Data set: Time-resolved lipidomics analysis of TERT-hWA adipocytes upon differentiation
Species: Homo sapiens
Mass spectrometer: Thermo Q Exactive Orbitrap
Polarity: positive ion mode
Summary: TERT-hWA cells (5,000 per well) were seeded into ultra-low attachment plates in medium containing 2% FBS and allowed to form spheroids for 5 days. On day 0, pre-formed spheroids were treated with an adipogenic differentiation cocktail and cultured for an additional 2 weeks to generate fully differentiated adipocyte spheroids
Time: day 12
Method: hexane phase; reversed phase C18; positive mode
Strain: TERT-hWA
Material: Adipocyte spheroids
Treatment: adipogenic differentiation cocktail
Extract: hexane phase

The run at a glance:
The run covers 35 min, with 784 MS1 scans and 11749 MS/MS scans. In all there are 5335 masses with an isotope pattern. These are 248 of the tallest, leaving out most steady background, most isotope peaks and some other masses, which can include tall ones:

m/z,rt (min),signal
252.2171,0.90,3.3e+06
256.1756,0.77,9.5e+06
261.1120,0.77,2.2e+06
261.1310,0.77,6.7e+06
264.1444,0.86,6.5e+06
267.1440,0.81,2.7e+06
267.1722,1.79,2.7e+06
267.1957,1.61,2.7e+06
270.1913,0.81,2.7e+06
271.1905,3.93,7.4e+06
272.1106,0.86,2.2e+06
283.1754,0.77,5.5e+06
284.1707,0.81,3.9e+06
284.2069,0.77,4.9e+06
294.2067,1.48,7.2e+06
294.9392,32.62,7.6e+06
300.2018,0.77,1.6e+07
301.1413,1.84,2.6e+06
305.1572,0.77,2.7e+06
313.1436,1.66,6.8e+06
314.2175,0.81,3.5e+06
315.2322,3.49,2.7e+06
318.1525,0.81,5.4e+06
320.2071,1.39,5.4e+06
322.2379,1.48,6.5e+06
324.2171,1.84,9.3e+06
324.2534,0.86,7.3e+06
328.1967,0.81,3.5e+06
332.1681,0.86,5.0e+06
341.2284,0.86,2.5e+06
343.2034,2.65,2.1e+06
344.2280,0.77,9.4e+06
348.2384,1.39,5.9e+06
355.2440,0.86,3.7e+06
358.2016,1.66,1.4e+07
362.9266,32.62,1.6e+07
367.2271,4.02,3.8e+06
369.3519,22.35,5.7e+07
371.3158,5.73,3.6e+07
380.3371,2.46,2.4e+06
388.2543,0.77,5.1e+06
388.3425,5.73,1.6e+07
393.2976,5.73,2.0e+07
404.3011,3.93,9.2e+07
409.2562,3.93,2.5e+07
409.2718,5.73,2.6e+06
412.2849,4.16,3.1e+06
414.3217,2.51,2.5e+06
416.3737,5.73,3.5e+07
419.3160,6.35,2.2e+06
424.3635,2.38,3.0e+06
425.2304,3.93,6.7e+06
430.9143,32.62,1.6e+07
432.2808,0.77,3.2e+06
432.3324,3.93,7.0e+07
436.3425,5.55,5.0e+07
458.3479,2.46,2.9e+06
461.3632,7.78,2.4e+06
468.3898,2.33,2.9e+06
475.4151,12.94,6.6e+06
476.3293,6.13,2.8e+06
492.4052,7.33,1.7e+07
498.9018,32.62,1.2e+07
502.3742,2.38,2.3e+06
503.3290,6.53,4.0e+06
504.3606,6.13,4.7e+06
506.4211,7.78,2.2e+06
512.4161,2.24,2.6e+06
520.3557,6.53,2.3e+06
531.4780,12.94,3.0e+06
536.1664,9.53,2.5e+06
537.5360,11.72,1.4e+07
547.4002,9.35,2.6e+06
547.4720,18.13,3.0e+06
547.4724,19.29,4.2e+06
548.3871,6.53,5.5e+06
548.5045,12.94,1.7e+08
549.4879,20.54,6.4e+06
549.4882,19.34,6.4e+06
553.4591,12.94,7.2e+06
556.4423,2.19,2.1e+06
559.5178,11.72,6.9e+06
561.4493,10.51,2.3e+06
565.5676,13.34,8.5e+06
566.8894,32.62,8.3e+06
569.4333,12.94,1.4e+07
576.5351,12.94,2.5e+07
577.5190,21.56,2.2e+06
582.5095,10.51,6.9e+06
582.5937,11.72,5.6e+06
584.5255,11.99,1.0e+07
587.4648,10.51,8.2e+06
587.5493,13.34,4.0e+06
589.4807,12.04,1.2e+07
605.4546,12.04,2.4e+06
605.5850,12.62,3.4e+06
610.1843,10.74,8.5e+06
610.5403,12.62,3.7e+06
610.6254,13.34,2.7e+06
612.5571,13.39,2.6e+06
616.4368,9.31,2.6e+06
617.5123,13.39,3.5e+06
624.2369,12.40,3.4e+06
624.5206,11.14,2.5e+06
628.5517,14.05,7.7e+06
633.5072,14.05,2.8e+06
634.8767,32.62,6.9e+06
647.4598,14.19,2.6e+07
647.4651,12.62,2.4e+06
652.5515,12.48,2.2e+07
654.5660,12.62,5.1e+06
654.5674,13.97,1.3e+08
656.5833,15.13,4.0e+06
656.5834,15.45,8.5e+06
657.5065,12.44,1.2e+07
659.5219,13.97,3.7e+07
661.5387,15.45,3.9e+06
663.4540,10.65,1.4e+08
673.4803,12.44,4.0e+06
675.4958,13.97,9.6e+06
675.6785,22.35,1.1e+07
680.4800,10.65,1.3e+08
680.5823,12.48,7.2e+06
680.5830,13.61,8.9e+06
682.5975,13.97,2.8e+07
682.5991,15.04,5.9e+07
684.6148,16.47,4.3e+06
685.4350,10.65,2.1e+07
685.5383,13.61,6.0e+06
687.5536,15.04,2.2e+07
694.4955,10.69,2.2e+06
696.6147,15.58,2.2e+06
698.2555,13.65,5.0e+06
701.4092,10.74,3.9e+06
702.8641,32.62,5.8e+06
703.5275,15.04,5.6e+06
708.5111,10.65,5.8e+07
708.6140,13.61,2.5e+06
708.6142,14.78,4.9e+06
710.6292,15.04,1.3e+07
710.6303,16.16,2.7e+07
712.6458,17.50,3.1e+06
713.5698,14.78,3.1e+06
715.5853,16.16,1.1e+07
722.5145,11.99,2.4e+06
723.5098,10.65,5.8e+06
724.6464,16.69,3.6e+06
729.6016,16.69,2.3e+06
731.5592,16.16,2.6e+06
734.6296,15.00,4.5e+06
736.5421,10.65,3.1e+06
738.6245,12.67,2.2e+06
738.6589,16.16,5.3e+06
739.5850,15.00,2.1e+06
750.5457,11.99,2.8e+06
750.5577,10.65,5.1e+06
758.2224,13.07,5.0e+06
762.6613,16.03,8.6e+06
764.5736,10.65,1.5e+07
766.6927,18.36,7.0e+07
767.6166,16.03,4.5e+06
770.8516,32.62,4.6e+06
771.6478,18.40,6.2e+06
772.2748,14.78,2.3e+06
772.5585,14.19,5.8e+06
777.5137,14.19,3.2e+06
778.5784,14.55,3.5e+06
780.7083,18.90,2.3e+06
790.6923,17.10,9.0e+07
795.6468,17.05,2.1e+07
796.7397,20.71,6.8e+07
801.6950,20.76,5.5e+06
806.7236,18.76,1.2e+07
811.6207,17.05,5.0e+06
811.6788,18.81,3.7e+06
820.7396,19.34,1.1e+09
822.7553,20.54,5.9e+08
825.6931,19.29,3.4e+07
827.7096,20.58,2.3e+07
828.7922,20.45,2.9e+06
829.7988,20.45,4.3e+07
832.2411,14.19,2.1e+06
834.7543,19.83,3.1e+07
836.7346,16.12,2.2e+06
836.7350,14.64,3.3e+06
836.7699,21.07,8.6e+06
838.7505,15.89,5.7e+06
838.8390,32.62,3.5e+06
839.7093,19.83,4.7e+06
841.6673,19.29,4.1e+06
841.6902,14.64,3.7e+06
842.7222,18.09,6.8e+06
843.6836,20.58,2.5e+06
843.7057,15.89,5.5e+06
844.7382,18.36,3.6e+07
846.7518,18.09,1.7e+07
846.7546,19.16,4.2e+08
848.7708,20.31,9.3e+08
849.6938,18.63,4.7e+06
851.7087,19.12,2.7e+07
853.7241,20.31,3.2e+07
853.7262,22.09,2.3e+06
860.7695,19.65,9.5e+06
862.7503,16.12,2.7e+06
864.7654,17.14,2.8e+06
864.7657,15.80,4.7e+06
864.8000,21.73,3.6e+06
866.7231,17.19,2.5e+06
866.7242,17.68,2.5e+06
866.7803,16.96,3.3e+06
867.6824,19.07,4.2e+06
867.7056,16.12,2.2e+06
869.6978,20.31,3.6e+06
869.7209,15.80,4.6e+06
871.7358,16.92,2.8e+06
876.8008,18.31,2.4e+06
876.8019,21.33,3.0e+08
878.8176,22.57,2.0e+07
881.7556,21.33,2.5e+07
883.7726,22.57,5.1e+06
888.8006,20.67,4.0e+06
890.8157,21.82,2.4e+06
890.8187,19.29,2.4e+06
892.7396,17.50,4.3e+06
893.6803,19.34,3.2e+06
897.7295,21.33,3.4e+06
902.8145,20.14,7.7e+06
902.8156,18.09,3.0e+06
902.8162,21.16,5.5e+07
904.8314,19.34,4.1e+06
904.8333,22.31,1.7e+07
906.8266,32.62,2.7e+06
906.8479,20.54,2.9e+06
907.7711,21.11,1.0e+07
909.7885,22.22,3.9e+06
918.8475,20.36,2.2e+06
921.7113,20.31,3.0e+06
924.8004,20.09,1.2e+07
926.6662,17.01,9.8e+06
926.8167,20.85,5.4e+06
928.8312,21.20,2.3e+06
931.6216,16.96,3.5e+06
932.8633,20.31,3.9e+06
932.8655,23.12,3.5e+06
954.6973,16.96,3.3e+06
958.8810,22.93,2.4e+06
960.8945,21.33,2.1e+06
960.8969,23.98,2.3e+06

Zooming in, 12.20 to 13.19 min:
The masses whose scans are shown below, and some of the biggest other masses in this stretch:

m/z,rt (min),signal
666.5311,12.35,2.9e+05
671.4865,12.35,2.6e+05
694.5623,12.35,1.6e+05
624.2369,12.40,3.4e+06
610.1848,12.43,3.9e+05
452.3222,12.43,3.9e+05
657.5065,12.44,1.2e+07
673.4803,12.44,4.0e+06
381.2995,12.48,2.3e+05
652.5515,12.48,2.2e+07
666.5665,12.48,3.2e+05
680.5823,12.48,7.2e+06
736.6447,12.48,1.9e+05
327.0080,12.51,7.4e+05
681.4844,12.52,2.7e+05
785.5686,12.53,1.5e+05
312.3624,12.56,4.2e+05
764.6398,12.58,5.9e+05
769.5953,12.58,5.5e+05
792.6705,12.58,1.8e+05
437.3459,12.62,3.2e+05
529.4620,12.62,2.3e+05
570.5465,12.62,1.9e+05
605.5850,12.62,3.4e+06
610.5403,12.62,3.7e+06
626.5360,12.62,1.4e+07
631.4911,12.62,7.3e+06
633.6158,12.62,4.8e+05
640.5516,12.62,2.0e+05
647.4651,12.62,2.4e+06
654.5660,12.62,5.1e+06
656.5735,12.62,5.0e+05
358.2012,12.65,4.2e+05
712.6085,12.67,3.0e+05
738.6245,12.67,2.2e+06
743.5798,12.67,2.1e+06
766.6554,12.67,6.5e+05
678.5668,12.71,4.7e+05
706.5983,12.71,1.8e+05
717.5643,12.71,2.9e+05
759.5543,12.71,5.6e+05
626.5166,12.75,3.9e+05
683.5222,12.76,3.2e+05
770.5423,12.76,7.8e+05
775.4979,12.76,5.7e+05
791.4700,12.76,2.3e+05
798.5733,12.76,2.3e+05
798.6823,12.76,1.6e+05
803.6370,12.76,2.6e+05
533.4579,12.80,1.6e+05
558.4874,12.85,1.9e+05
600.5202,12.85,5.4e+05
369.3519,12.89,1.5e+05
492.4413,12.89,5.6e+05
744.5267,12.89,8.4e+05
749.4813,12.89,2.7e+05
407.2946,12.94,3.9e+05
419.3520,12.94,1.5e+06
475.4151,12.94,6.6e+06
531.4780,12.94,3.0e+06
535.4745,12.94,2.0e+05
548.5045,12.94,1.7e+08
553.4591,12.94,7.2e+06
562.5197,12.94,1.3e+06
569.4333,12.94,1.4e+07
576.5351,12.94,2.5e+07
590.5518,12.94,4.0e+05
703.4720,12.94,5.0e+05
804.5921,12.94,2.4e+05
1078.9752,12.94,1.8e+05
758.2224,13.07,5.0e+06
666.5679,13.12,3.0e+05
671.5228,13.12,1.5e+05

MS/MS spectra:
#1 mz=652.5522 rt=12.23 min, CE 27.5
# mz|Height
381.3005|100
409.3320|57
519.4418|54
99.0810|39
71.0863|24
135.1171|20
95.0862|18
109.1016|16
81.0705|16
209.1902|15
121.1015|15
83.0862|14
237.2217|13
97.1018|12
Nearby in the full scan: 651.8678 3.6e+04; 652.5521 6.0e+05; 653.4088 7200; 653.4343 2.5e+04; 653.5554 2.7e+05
Level 3: TG 36:2 | C39H70O6 | [M+NH4]+. Only the total of carbons and double bonds is known.

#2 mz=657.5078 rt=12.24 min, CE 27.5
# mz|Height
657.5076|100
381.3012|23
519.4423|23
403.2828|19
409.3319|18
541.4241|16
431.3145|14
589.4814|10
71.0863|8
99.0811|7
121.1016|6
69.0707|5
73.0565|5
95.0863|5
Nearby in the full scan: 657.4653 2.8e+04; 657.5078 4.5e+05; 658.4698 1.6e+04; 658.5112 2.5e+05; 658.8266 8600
Elutes with scan 1, and together they fit one molecule, C39H70O6, as [M+NH4]+ there and [M+Na]+ here. So this ion is probably C39H70NaO6+.

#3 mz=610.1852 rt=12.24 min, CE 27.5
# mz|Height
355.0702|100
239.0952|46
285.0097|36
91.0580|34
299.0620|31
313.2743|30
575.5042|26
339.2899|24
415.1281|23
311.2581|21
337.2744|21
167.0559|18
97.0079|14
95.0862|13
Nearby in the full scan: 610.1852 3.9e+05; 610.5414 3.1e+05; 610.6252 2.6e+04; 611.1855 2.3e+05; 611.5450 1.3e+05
Likely siloxane background ion. A better scan would help confirm this. (p = 0.93)

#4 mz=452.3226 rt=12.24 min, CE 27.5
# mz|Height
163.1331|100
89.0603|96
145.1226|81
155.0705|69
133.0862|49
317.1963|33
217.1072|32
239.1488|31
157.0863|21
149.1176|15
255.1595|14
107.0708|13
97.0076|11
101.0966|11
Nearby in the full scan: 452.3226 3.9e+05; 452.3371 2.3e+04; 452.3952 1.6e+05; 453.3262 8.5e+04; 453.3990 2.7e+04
[M+NH4]+ of C22H42O8, probably Bis[2-(2-butoxyethoxy)ethyl] hexandioate, CCCCOCCOCCOC(=O)CCCCC(=O)OCCOCCOCCCC. (p = 0.72).
Possible structures for C22H42O8 [M+NH4]+ (probability):
Bis[2-(2-butoxyethoxy)ethyl] hexandioate, CCCCOCCOCCOC(=O)CCCCC(=O)OCCOCCOCCCC (72%)
not listed (28%)

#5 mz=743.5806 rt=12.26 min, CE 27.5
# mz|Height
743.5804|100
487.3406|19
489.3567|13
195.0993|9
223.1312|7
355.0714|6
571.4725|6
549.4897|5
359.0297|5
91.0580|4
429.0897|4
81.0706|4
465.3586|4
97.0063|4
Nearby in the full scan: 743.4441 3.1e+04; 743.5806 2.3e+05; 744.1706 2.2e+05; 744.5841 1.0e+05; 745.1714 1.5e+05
Best ion formula, uncertain: C44H80NaO7+.

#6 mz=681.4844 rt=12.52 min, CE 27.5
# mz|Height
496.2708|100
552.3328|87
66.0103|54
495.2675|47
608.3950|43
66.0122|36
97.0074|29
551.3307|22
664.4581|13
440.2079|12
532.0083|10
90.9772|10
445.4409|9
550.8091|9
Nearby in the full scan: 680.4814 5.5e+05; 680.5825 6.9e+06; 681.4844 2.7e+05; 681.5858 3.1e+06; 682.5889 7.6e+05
Ranked ion formulas (unconfirmed): C41H65N2O6+, score 0.54. The first would be C41H61NO6 as [M+NH4]+. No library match. The spectrum may be mixed.

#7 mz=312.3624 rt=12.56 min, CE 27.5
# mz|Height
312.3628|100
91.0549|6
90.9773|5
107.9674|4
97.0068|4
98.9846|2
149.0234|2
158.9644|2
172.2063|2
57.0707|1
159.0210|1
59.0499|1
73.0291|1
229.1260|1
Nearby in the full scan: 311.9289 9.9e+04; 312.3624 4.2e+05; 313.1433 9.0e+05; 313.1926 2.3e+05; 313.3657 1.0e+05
Small ions: 172.2063 C11H26N+, 91.0549 C7H7+, 73.0291 C3H5O2+, 59.0499 C3H7O+, 57.0707 C4H9+. Often a marker: 91.0549 (benzyl or tropylium); isomers are possible. No confident formula. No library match.

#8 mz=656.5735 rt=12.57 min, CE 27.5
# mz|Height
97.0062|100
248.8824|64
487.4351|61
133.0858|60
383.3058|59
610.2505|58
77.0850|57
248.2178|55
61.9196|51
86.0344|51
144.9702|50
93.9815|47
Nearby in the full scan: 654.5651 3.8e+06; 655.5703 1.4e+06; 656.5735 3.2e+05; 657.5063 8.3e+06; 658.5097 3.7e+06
Best ion formula, uncertain: C39H76NO6+. The selected precursor is its M+2 isotope peak.

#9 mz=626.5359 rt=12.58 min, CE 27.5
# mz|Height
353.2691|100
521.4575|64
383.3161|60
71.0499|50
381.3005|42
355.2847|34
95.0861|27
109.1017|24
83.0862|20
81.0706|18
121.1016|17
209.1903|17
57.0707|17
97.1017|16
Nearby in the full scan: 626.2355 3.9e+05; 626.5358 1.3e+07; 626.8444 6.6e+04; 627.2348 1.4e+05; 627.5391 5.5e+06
Likely formula C37H68O6 ([M+NH4]+, ion C37H72NO6+). (p = 0.81) Likely class: Glycerolipids.

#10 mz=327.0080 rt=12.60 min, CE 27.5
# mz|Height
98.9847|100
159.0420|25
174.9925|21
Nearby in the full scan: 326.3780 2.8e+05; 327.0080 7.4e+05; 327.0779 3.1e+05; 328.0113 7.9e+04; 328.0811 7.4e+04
Best ion formula, uncertain: C9H19Cl3O4P+.

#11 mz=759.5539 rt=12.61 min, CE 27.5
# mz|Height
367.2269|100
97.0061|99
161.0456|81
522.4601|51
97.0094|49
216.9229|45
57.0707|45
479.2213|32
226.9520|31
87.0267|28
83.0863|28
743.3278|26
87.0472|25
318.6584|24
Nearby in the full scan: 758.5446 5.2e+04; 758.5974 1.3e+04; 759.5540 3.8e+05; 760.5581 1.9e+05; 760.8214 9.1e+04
This mass peaks at the same time as that of scan 5, and the two masses fit one molecule, C44H80O7, as [M+Na]+ there and [M+K]+ here. So this ion is probably C44H80KO7+.

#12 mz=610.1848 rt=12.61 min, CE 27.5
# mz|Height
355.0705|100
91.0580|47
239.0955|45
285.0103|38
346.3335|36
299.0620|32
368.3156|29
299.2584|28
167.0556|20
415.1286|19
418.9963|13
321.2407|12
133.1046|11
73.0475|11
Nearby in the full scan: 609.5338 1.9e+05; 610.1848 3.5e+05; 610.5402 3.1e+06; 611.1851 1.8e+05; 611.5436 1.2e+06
Likely siloxane background ion. (p = 0.95) The spectrum may be mixed.

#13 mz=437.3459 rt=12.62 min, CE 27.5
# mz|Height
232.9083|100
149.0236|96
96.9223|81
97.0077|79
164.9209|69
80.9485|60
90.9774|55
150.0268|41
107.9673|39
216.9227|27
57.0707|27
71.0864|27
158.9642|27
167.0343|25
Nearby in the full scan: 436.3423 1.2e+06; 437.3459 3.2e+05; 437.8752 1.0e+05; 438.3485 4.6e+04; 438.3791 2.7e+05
Ion formula C26H46NO4+; adduct and structure open. The selected precursor is its M+1 isotope peak.

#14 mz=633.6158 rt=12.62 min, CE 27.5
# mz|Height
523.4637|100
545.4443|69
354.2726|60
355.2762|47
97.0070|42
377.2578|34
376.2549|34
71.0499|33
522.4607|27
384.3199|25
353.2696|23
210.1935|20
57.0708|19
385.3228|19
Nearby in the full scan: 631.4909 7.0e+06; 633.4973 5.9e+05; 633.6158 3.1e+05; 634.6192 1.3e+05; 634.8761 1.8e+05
Small ions: 71.0499 C4H7O+, 57.0708 C4H9+. No confident formula. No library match. The spectrum may be mixed.

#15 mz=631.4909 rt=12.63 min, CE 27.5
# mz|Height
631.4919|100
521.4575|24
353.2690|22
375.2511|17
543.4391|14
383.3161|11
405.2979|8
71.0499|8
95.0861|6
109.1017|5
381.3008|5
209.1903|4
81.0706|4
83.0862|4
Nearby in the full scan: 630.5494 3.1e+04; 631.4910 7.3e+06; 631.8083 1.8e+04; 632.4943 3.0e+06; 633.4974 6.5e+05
Comes out with scan 9, and the two masses fit one molecule, C37H68O6, as [M+NH4]+ there and [M+Na]+ here. The ion is then C37H68NaO6+.

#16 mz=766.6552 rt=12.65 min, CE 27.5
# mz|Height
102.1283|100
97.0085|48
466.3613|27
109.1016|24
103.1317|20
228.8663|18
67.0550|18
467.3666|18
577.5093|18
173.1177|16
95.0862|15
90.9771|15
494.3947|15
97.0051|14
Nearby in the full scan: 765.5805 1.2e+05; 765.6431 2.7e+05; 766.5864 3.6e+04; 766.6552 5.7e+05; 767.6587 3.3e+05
Best ion formula, uncertain: C46H88NO7+. The call may need more than this one scan.

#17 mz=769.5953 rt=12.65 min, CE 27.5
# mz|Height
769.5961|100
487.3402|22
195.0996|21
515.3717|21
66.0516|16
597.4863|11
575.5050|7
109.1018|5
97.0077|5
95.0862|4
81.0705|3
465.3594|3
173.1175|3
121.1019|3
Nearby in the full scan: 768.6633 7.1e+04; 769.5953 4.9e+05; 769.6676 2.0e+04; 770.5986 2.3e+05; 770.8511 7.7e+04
Best ion formula, uncertain: C46H82NaO7+.

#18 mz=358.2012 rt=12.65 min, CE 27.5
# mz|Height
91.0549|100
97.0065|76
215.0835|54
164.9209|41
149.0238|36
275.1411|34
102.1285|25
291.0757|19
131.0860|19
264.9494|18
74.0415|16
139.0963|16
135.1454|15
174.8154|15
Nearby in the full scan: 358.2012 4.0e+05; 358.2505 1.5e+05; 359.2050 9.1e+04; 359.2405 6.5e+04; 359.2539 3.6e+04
Best ion formula, uncertain: C21H28NO4+. A better scan would help confirm this. Much of the strong signal is not assigned to this ion.

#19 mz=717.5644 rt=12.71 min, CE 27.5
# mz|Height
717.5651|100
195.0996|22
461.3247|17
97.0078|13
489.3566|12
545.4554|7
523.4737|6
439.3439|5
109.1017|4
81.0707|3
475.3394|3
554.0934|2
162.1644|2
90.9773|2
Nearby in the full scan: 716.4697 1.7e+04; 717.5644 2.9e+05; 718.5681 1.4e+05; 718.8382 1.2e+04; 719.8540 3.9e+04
Best ion formula, uncertain: C42H78NaO7+.

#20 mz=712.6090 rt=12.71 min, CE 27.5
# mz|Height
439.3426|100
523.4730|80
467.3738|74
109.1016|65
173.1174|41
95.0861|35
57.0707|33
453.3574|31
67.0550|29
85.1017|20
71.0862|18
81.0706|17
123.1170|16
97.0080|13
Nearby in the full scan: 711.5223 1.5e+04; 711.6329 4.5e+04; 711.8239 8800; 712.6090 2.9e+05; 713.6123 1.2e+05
Best ion formula, uncertain: C42H82NO7+.

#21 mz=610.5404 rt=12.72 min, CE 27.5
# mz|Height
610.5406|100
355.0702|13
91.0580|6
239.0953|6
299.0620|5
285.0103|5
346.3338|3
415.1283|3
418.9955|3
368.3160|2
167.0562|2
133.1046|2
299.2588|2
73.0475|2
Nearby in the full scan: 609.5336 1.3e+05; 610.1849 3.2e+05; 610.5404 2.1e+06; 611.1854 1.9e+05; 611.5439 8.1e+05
Likely siloxane background ion. (p = 0.95)

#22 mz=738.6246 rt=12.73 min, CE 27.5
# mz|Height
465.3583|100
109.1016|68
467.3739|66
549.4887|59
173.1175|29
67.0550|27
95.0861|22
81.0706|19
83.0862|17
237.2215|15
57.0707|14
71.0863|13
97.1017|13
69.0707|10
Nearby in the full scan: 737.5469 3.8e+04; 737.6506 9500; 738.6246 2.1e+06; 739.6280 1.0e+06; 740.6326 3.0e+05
This mass peaks at the same time as that of scan 5, and together they fit one molecule, C44H80O7, as [M+Na]+ there and [M+NH4]+ here. [M+NH4]+ of C44H80O7; a weak lead is CCCCCC=CCC=CCCCCCCCC(=O)OCC(CO)COC(=O)CCCC(=O)OC(CCCCCCCC)CCCCCCCC or something close to it. (p = 0.51)

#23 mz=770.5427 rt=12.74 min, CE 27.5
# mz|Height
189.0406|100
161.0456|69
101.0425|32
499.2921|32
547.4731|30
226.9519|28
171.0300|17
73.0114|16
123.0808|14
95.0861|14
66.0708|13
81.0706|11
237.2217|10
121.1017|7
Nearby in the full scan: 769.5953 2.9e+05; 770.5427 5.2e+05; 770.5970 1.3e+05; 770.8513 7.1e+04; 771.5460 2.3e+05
Small ions: 171.0300 C7H7O5+, 123.0808 C8H11O+, 121.1017 C9H13+, 95.0861 C7H11+, 81.0706 C6H9+. No confident formula. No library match.

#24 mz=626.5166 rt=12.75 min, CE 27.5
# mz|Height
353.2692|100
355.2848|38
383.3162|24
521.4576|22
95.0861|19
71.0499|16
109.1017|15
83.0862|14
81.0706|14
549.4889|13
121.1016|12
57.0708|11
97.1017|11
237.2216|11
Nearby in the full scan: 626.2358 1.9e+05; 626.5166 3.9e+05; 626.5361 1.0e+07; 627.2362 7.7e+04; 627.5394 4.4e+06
Small ions: 109.1017 C8H13+, 95.0861 C7H11+, 83.0862 C6H11+, 81.0706 C6H9+, 71.0499 C4H7O+. Ranked ion formulas (unconfirmed): C40H68NO4+, score 0.55. The first would be C40H64O4 as [M+NH4]+. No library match. The spectrum may be mixed.

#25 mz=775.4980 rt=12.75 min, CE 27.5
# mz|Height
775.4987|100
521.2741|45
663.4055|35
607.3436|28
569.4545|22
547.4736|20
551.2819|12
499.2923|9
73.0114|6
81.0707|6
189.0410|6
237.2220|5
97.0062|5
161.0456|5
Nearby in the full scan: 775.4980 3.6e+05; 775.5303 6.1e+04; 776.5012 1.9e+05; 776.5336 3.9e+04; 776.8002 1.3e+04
Small ions: 81.0707 C6H9+. No confident formula. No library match.

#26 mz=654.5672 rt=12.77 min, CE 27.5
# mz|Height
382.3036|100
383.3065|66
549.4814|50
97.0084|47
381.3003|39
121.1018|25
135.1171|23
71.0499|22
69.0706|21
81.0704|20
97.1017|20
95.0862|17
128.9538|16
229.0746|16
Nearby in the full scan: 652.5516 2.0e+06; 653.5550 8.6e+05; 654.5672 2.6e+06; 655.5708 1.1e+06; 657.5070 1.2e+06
Best ion formula, uncertain: C39H76NO6+. (p = 0.61)

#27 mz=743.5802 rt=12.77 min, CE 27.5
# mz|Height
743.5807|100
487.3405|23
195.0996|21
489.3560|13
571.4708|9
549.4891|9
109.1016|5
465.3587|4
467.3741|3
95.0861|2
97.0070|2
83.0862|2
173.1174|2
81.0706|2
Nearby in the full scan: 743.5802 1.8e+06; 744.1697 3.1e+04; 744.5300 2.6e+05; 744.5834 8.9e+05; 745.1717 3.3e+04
Comes out with scan 22, and together they fit one molecule, C44H80O7, as [M+NH4]+ there and [M+Na]+ here. The ion is then C44H80NaO7+.

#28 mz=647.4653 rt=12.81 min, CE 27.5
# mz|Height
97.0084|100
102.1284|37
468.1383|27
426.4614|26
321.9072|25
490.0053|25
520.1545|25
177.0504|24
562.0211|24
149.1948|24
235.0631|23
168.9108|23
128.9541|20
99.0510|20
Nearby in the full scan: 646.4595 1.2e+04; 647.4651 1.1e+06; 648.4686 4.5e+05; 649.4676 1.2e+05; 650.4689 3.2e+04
This mass peaks at the same time as that of scan 9, and the two masses fit one molecule, C37H68O6, as [M+NH4]+ there and [M+K]+ here. That would make the ion C37H68KO6+.

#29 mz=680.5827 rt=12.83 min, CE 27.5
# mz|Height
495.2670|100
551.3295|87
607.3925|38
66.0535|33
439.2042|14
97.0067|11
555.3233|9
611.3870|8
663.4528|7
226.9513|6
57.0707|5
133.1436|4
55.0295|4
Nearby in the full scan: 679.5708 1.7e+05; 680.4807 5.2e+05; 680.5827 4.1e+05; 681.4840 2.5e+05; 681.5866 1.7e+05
Best ion formula, uncertain: C41H78NO6+. Much of the strong signal is not assigned to this ion. The spectrum may be mixed.

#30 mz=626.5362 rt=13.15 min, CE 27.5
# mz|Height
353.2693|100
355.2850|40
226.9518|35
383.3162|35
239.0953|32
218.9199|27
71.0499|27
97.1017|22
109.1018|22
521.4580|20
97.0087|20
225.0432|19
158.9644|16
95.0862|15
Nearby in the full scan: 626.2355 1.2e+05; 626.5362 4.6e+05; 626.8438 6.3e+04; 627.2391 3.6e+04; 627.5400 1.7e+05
Likely formula C37H68O6 ([M+NH4]+, ion C37H72NO6+). (p = 0.79) Likely class: Glycerolipids.

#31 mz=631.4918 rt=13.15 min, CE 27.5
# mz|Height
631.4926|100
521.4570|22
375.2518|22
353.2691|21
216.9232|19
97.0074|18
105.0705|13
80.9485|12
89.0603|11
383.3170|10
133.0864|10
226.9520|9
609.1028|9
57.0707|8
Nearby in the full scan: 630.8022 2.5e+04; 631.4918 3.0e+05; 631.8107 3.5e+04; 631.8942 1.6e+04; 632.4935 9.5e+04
This mass peaks at the same time as that of scan 9, and the two masses fit one molecule, C37H68O6, as [M+NH4]+ there and [M+Na]+ here. That would make the ion C37H68NaO6+.

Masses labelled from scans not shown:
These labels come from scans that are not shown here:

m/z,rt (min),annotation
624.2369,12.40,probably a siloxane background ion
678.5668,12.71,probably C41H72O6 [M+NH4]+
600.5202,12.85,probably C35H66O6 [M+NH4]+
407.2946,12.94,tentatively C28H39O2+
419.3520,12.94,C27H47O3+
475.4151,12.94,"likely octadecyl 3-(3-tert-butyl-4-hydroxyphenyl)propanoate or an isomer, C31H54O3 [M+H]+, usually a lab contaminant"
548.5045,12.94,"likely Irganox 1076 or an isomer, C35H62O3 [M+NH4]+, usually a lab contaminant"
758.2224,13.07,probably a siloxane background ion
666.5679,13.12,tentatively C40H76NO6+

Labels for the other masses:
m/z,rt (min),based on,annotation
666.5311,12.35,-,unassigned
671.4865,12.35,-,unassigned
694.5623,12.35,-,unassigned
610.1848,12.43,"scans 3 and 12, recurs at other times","probably a siloxane background ion (perhaps background, or a peak's tail)"
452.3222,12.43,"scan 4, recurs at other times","likely Bis[2-(2-butoxyethoxy)ethyl] hexandioate, C22H42O8 [M+NH4]+, usually a lab contaminant (perhaps background, or a peak's tail)"
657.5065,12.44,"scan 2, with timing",probably [M+Na]+ of the molecule that gives 652.5515 (TG 36:2)
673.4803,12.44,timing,probably [M+K]+ of the molecule that gives 652.5515 (TG 36:2)
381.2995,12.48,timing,probably an in-source fragment of the molecule that gives 652.5515 (TG 36:2)
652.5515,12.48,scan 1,"TG 36:2, C39H70O6 [M+NH4]+"
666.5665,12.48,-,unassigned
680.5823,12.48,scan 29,tentatively C41H78NO6+ (the spectrum may be mixed)
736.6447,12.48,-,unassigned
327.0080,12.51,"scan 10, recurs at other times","tentatively C9H19Cl3O4P+ (perhaps background, or a peak's tail)"
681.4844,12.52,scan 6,unassigned
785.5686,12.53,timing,probably [M+K]+ of the molecule that gives 769.5953 (tentatively C46H82O7)
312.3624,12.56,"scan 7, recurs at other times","unassigned (perhaps background, or a peak's tail)"
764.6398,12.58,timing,probably [M+NH4]+ of the molecule that gives 769.5953 (tentatively C46H82O7)
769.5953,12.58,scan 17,"tentatively C46H82NaO7+, which with 764.6398 and 785.5686 fits [M+Na]+ of C46H82O7"
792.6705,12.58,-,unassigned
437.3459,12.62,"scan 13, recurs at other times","perhaps an isotope peak of C26H46NO4+ (perhaps background, or a peak's tail)"
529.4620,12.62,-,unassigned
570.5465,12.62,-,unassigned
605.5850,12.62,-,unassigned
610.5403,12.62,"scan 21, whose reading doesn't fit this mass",unassigned
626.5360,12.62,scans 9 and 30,probably C37H68O6 [M+NH4]+
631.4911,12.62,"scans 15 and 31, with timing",probably [M+Na]+ of the molecule that gives 626.5360 (C37H68O6)
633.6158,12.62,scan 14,unassigned
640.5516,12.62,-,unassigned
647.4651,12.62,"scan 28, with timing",probably [M+K]+ of the molecule that gives 626.5360 (C37H68O6)
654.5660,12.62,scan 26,tentatively C39H76NO6+
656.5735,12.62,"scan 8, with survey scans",probably an isotope peak of 654.5660
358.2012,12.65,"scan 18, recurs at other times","tentatively C21H28NO4+ (the spectrum may be mixed) (perhaps background, or a peak's tail)"
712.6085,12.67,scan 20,tentatively C42H82NO7+
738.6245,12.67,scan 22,"tentatively CCCCCC=CCC=CCCCCCCCC(=O)OCC(CO)COC(=O)CCCC(=O)OC(CCCCCCCC)CCCCCCCC or an isomer, C44H80O7 [M+NH4]+"
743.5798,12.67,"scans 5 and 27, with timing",probably [M+Na]+ of the molecule that gives 738.6245 (C44H80O7)
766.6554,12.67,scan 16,tentatively C46H88NO7+
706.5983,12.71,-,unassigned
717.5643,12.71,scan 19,tentatively C42H78NaO7+
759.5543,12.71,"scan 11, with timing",probably [M+K]+ of the molecule that gives 738.6245 (C44H80O7)
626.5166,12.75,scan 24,unassigned
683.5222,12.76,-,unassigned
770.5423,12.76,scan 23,unassigned
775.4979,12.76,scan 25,unassigned
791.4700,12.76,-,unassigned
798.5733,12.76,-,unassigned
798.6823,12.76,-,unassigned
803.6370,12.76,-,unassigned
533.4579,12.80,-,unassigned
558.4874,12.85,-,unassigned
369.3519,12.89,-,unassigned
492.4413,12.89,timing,"probably [M+NH4]+ of the molecule that gives 475.4151 (C31H54O3), usually a lab contaminant"
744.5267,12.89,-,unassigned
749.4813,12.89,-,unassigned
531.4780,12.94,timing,"probably [M+H]+ of the molecule that gives 548.5045 (likely Irganox 1076 or an isomer), usually a lab contaminant"
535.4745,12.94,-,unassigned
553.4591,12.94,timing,"probably [M+Na]+ of the molecule that gives 548.5045 (likely Irganox 1076 or an isomer), usually a lab contaminant"
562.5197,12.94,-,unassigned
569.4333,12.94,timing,"probably [M+K]+ of the molecule that gives 548.5045 (likely Irganox 1076 or an isomer), usually a lab contaminant"
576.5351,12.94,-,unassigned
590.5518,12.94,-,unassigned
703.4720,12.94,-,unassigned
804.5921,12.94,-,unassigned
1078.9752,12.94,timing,"probably [2M+NH4]+ of the molecule that gives 548.5045 (likely Irganox 1076 or an isomer), usually a lab contaminant"
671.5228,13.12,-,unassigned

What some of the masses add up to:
- At 12.48 min, 4 masses probably come from one molecule, TG 36:2 (C39H70O6): 652.5515 [M+NH4]+, 657.5065 [M+Na]+, 673.4803 [M+K]+ and 381.2995 fragment.
- At 12.58 min, 3 masses probably come from one molecule, C46H82O7: 769.5953 [M+Na]+, 764.6398 [M+NH4]+ and 785.5686 [M+K]+.
- At 12.62 min, 3 masses probably come from one molecule, C37H68O6: 626.5360 [M+NH4]+, 631.4911 [M+Na]+ and 647.4651 [M+K]+.
- At 12.67 min, 3 masses probably come from one molecule, tentatively CCCCCC=CCC=CCCCCCCCC(=O)OCC(CO)COC(=O)CCCC(=O)OC(CCCCCCCC)CCCCCCCC or an isomer (C44H80O7): 738.6245 [M+NH4]+, 743.5798 [M+Na]+ and 759.5543 [M+K]+.
- At 12.94 min, 5 masses probably come from one molecule, likely Irganox 1076 or an isomer (C35H62O3), usually a lab contaminant: 548.5045 [M+NH4]+, 531.4780 [M+H]+, 553.4591 [M+Na]+, 569.4333 [M+K]+ and 1078.9752 [2M+NH4]+.
- At 12.94 min, 2 masses probably come from one molecule, likely octadecyl 3-(3-tert-butyl-4-hydroxyphenyl)propanoate or an isomer (C31H54O3), usually a lab contaminant: 475.4151 [M+H]+ and 492.4413 [M+NH4]+.